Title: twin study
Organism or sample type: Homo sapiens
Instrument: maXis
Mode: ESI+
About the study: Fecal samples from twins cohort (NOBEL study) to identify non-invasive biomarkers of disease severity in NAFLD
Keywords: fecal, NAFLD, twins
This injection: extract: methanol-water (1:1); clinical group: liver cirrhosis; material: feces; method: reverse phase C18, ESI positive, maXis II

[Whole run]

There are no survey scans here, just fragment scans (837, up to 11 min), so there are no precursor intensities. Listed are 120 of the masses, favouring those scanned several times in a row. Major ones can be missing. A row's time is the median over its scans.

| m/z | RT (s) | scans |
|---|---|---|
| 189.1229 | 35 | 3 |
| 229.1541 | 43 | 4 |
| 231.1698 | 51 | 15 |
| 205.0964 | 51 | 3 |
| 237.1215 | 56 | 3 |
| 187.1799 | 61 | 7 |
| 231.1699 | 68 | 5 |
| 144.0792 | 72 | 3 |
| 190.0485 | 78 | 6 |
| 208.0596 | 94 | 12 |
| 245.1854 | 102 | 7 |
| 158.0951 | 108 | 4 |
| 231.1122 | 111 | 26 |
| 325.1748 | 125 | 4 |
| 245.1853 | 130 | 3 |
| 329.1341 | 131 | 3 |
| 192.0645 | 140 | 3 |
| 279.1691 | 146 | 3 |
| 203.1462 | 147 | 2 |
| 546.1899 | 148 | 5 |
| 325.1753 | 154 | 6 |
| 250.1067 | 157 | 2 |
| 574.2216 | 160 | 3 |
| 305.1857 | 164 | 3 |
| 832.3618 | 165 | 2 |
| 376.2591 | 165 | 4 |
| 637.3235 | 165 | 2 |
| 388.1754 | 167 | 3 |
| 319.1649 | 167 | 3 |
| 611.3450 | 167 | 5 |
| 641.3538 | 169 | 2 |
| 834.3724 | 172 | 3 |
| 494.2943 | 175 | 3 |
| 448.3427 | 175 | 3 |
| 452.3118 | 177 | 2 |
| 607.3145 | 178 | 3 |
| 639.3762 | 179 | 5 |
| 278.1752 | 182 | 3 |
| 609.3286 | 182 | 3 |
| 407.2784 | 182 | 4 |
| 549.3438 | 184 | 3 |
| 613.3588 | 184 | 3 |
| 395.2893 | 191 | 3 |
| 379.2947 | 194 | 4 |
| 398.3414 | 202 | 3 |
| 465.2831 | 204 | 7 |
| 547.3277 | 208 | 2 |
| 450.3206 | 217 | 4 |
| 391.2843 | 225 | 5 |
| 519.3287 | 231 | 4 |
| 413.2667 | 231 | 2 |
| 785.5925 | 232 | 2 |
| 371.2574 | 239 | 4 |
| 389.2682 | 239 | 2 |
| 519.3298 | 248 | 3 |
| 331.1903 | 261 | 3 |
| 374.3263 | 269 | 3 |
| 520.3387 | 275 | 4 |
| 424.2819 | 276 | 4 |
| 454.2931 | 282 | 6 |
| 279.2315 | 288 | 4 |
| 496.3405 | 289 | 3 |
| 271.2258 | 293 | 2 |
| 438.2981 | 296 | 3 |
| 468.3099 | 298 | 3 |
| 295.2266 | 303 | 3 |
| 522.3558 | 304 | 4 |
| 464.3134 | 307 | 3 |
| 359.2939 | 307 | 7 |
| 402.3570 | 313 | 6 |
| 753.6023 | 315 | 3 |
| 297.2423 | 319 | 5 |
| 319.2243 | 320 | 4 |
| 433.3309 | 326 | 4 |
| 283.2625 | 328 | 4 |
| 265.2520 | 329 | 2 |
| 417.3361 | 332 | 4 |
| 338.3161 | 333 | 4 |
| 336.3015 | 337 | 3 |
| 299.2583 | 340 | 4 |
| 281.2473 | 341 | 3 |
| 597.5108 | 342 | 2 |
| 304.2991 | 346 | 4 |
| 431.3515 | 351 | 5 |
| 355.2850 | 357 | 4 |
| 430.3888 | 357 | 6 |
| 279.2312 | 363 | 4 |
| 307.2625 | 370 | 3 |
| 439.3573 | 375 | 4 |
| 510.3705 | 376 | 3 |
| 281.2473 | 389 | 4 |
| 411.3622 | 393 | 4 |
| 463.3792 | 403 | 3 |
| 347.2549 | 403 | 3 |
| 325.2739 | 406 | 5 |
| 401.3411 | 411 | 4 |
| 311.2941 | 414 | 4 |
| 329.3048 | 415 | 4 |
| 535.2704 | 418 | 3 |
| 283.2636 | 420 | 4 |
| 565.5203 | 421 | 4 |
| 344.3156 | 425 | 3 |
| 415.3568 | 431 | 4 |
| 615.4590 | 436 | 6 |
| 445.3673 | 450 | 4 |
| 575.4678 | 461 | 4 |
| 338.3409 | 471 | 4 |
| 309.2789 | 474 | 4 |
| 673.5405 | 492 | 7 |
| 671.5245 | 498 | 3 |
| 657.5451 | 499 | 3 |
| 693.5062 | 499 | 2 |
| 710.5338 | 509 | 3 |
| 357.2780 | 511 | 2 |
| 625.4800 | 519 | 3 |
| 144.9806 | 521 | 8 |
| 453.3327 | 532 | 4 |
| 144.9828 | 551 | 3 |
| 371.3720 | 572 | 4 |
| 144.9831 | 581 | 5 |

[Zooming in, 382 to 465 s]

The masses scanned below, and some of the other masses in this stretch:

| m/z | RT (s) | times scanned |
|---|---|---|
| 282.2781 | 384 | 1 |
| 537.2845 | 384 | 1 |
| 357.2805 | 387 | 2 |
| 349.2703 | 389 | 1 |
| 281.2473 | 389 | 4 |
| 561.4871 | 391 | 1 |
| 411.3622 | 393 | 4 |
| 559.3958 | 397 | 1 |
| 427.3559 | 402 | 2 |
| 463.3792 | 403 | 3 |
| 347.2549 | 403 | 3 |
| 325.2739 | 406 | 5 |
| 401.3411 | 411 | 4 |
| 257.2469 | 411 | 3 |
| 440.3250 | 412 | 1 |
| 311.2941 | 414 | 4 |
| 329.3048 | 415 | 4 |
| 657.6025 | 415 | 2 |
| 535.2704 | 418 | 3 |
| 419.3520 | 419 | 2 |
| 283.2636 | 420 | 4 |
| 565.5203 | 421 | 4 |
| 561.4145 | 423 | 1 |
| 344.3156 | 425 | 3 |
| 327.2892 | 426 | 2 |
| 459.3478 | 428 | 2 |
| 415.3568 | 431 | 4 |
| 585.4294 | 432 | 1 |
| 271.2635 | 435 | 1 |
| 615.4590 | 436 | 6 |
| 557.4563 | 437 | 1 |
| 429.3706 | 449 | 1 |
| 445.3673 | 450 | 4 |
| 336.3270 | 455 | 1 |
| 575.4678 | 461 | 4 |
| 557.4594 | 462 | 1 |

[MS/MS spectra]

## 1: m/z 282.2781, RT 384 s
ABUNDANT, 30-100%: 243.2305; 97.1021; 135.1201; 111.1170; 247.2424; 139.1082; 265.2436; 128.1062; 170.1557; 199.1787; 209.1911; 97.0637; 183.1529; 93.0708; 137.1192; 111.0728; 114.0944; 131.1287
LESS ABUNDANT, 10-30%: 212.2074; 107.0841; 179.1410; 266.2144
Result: Low-mass fragments fit 111.1170 C8H15+.

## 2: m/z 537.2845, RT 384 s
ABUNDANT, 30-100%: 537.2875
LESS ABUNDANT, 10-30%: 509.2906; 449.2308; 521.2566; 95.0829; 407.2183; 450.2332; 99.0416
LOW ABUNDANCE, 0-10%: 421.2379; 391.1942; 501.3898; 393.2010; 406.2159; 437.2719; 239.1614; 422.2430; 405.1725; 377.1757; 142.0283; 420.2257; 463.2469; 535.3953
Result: Best ion formula, uncertain: C33H37N4O3+. A better scan would help confirm this. Estimated probability 0.73.
Peak formulas, by exact mass:
  239.1614 C12H21N3O2+•
  377.1757 C25H21N4+
  391.1942 C28H25NO+•
  393.2010 C23H27N3O3+•
  405.1725 C28H23NO2+•
  406.2159 C29H28NO+
  407.2183 C24H29N3O3+•
  420.2257 C25H30N3O3+
  421.2379 C28H29N4+
  422.2430 C25H32N3O3+
  437.2719 C31H35NO+•
  449.2308 C29H29N4O+
  463.2469 C30H31N4O+
  509.2906 C32H37N4O2+
  537.2875 C33H37N4O3+ precursor

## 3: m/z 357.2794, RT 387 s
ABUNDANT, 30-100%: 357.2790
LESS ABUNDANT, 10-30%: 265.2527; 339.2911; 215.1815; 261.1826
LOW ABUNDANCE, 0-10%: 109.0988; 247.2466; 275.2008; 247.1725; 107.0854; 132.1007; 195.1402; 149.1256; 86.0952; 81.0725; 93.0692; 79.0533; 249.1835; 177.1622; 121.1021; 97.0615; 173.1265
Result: Low-mass fragments fit 107.0854 C8H11+, 93.0692 C7H9+, 86.0952 C5H12N+, 79.0533 C6H7+.

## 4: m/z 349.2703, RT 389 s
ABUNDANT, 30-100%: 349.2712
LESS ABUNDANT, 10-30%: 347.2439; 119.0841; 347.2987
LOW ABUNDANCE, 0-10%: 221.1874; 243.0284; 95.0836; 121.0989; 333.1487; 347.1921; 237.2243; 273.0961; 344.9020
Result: Composition C20H38NaO3+; not identified further. This ion alone may not settle the call.

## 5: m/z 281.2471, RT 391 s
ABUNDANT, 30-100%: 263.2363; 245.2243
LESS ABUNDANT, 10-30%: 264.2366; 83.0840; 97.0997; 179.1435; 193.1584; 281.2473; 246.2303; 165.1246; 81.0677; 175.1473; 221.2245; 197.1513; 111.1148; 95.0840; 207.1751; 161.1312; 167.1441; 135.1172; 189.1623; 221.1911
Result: Composition C18H33O2+; not identified further. A better scan would help confirm this.

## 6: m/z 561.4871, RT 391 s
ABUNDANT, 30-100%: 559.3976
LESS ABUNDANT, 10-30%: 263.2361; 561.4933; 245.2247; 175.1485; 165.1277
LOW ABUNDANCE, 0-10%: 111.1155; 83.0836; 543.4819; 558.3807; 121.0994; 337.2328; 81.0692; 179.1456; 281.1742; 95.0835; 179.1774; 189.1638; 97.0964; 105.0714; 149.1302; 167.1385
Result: Composition C36H65O4+; not identified further. A better scan would help confirm this.

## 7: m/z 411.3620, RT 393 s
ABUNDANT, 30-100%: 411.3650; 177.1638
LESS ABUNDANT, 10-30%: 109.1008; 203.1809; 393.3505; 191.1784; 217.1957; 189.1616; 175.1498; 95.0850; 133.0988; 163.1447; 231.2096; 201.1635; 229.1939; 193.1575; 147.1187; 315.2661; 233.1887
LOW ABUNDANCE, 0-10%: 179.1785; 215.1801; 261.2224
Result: Precursor loses H2O to 393.3505. Low-mass fragments fit 109.1008 C8H13+, 95.0850 C7H11+.

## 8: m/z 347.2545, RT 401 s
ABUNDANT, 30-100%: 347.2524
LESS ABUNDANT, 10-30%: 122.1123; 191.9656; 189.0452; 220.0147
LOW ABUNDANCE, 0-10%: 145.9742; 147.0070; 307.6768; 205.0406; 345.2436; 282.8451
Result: Best ion formula, uncertain: C20H36NaO3+. This ion alone may not settle the call.

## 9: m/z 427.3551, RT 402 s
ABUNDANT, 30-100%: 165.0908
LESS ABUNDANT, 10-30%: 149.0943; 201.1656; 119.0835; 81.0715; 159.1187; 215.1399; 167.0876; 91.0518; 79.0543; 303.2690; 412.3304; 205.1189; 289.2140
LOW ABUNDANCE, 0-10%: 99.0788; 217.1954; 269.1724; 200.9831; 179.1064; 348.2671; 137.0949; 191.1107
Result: Best ion formula, uncertain: C29H47O2+.

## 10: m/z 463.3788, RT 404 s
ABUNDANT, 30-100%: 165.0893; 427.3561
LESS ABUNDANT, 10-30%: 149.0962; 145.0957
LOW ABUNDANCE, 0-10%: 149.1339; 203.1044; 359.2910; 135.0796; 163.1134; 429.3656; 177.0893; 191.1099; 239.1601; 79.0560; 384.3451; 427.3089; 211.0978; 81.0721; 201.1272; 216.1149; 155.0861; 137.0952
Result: C29H51O4+; most likely C29H50O4 as [M+H]+. No structure assigned. Much of the strong signal is not assigned to this ion.

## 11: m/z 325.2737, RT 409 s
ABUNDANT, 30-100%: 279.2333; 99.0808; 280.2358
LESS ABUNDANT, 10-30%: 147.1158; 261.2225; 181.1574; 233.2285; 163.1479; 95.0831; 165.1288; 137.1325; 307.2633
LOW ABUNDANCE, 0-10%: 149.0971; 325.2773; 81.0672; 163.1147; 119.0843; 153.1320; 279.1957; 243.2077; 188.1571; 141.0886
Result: Best ion formula, uncertain: C20H37O3+. A better scan would help confirm this.

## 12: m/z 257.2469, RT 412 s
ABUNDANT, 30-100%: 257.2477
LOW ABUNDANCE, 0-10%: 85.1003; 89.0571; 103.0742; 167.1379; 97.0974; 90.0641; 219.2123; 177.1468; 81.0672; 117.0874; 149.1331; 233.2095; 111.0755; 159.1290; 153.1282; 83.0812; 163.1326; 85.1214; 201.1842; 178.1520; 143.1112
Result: Composition C16H33O2+; not identified further.

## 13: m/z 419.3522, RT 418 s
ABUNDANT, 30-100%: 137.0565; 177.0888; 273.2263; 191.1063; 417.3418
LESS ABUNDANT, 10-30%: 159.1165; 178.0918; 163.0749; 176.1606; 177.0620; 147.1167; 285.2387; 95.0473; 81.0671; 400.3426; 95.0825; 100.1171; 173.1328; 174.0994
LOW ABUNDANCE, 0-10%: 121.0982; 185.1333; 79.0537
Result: Best ion formula, uncertain: C27H47O3+. Much of the strong signal is not assigned to this ion.

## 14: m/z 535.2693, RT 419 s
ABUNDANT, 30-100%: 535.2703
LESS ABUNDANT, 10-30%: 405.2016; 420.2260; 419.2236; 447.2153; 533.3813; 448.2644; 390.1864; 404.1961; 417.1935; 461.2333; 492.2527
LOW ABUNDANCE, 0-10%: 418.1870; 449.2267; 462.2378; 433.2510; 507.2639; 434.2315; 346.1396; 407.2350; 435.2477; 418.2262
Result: Unknown.

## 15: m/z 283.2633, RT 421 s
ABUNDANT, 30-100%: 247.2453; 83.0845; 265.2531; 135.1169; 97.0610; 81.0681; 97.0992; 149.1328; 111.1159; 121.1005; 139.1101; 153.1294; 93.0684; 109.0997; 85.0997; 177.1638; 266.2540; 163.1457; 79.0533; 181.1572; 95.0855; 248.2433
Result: Composition C18H35O2+; not identified further. A better scan would help confirm this.

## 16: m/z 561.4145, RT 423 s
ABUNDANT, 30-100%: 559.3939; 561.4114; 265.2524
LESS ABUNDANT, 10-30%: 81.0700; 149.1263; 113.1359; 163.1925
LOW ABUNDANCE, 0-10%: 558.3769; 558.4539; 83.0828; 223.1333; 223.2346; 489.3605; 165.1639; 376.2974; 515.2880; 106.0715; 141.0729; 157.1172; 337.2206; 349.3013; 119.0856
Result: Best ion formula, uncertain: C34H57O6+.

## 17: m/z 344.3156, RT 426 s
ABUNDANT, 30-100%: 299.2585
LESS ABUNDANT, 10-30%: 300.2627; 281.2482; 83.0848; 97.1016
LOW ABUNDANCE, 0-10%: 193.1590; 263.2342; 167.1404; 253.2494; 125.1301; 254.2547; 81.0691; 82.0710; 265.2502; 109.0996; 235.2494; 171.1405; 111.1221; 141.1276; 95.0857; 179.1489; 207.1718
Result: C20H42NO3+; most likely C20H38O3 as [M+NH4]+. No structure assigned. Estimated probability 0.76.
Peak formulas, by exact mass:
  81.0691 C6H9+
  83.0848 C6H11+
  95.0857 C7H11+
  97.1016 C7H13+
  141.1276 C9H17O+
  265.2502 C18H33O+
  281.2482 C18H33O2+
  299.2585 C18H35O3+

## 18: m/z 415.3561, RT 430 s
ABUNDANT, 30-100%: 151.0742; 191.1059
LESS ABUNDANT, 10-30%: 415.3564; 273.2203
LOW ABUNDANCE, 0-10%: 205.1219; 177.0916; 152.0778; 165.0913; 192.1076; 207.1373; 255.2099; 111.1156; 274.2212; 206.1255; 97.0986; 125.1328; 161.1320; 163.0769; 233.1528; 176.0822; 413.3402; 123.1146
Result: Best ion formula, uncertain: C28H47O2+. Estimated probability 0.87.
Possible structures for C28H46O2 [M+H]+ (probability):
  CC(C)=CCCC(C)CCCC(C)CCCC1(C)CCc2cc(O)c(C)c(C)c2O1, p=0.28
  CC(C)=CCCC(C)CCCC(C)CCCC1(C)CCc2c(C)c(O)cc(C)c2O1, p=0.13
  something else, p=0.59
Peak formulas, by exact mass:
  151.0742 C9H11O2+
  165.0913 C10H13O2+
  191.1059 C12H15O2+
  205.1219 C13H17O2+
  273.2203 C19H29O+
  415.3564 C28H47O2+ precursor

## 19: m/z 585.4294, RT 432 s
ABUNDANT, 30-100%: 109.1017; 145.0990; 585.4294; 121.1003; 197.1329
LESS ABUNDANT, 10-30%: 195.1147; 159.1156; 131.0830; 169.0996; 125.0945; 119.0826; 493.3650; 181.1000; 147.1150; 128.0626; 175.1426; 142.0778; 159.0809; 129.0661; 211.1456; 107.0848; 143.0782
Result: Composition C40H57O3+; not identified further. A better scan would help confirm this.

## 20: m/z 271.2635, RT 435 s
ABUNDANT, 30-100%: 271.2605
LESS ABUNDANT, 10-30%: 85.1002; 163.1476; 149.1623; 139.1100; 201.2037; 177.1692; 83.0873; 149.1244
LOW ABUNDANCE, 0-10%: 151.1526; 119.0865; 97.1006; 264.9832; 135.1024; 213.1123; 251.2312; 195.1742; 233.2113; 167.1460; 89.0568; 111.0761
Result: C17H35O2+; most likely C17H34O2 as [M+H]+. No structure assigned.

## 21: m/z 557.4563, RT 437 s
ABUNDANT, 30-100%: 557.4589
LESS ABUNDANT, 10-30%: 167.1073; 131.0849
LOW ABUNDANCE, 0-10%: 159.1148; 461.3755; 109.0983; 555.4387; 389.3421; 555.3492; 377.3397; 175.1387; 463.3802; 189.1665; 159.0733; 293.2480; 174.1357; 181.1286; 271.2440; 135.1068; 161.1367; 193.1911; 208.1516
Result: Low-mass fragments fit 131.0849 C10H11+.

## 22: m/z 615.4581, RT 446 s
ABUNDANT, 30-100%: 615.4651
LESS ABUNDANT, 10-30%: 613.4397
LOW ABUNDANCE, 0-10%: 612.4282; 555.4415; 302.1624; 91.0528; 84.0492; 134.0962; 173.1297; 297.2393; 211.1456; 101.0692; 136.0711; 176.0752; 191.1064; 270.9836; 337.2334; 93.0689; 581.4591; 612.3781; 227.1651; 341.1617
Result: Low-mass fragments fit 134.0962 C9H12N+, 93.0689 C7H9+.

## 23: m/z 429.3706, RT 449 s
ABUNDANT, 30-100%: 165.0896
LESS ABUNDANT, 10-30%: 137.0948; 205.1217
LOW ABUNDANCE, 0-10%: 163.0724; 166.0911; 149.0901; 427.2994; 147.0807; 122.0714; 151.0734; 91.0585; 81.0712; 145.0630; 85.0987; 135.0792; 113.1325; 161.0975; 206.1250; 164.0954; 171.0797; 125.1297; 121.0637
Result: C29H49O2+; most likely C29H48O2 as [M+H]+. No structure assigned. Estimated probability 0.81. Likely class: Prenol lipids.
Possible structures for C29H48O2 [M+H]+ (probability):
  Cc1c(C)c2c(c(C)c1O)CCC(C)(C=CCC(C)CCCC(C)CCCC(C)C)O2, p=0.19
  Cc1c(C)c2c(c(C)c1O)CCC(C)(CCCC(C)CCCC(C)CCC1CC1C)O2, p=0.05
  C=C(C)C(CCC(C)CCCC(C)C)CCC1(C)CCc2c(C)c(O)c(C)c(C)c2O1, p=0.04
  CCCCCCCCCCCCCC=CCC1(C)CCc2c(C)c(O)c(C)c(C)c2O1, p=0.03
  something else, p=0.69
Peak formulas, by exact mass:
  137.0948 C9H13O+
  147.0807 C10H11O+
  165.0896 C10H13O2+
  205.1217 C13H17O2+

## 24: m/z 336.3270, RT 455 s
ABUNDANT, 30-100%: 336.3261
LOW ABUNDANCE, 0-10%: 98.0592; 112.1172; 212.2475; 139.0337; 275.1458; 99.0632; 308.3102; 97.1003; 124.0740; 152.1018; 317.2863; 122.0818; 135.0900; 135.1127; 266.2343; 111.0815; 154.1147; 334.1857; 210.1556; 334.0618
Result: Best ion formula, uncertain: C22H42NO+. A better scan would help confirm this.

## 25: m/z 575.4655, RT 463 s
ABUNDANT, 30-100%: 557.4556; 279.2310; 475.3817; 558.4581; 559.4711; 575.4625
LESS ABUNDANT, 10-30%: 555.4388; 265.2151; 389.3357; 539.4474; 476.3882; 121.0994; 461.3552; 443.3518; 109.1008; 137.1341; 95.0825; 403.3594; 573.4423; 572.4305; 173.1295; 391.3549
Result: Best ion formula, uncertain: C36H63O5+.

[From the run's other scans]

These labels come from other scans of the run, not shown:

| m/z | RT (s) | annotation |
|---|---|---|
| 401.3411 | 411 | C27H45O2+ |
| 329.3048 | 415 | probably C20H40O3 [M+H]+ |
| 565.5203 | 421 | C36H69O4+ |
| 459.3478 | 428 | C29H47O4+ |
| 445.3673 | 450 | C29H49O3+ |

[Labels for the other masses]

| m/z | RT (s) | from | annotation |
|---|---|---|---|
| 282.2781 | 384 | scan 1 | no label |
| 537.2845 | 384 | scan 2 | tentatively C33H37N4O3+ |
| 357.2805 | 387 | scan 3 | no label |
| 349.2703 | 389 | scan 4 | probably C20H38NaO3+ |
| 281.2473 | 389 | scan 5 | probably C18H33O2+ |
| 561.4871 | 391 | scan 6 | probably C36H65O4+ |
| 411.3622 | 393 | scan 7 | no label |
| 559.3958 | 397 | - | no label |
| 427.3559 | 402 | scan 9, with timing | probably [M+H-2H2O]+ of the molecule that gives 463.3792 (C29H50O4) |
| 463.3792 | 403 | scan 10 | probably C29H50O4 [M+H]+ (the spectrum may be mixed) |
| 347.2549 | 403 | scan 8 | tentatively C20H36NaO3+ |
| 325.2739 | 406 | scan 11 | tentatively C20H37O3+ |
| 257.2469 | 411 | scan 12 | probably C16H33O2+ |
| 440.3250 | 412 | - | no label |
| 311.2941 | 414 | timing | probably [M+H-H2O]+ of the molecule that gives 329.3048 (C20H40O3) |
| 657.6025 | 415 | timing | probably [2M+H]+ of the molecule that gives 329.3048 (C20H40O3) |
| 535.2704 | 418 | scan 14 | no label |
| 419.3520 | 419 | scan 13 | tentatively C27H47O3+ (the spectrum may be mixed) |
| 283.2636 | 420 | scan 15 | probably C18H35O2+ |
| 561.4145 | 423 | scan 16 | tentatively C34H57O6+ |
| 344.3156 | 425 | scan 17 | probably C20H38O3 [M+NH4]+ |
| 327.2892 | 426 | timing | probably [M+H]+ of the molecule that gives 344.3156 (C20H38O3) |
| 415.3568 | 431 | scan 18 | tentatively C28H47O2+ |
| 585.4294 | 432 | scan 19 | probably C40H57O3+ |
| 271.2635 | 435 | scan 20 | probably C17H34O2 [M+H]+ |
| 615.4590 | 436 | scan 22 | no label |
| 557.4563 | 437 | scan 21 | no label |
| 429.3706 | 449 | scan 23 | probably C29H48O2 [M+H]+ |
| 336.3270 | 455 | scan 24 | tentatively C22H42NO+ |
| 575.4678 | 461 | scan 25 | tentatively C36H63O5+ |
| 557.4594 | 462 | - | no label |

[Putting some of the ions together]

- At 403 s, 2 masses probably come from one molecule, C29H50O4: 463.3792 [M+H]+ and 427.3559 [M+H-2H2O]+.
- At 415 s, 3 masses probably come from one molecule, C20H40O3: 329.3048 [M+H]+, 311.2941 [M+H-H2O]+ and 657.6025 [2M+H]+.
- At 425 s, 2 masses probably come from one molecule, C20H38O3: 344.3156 [M+NH4]+ and 327.2892 [M+H]+.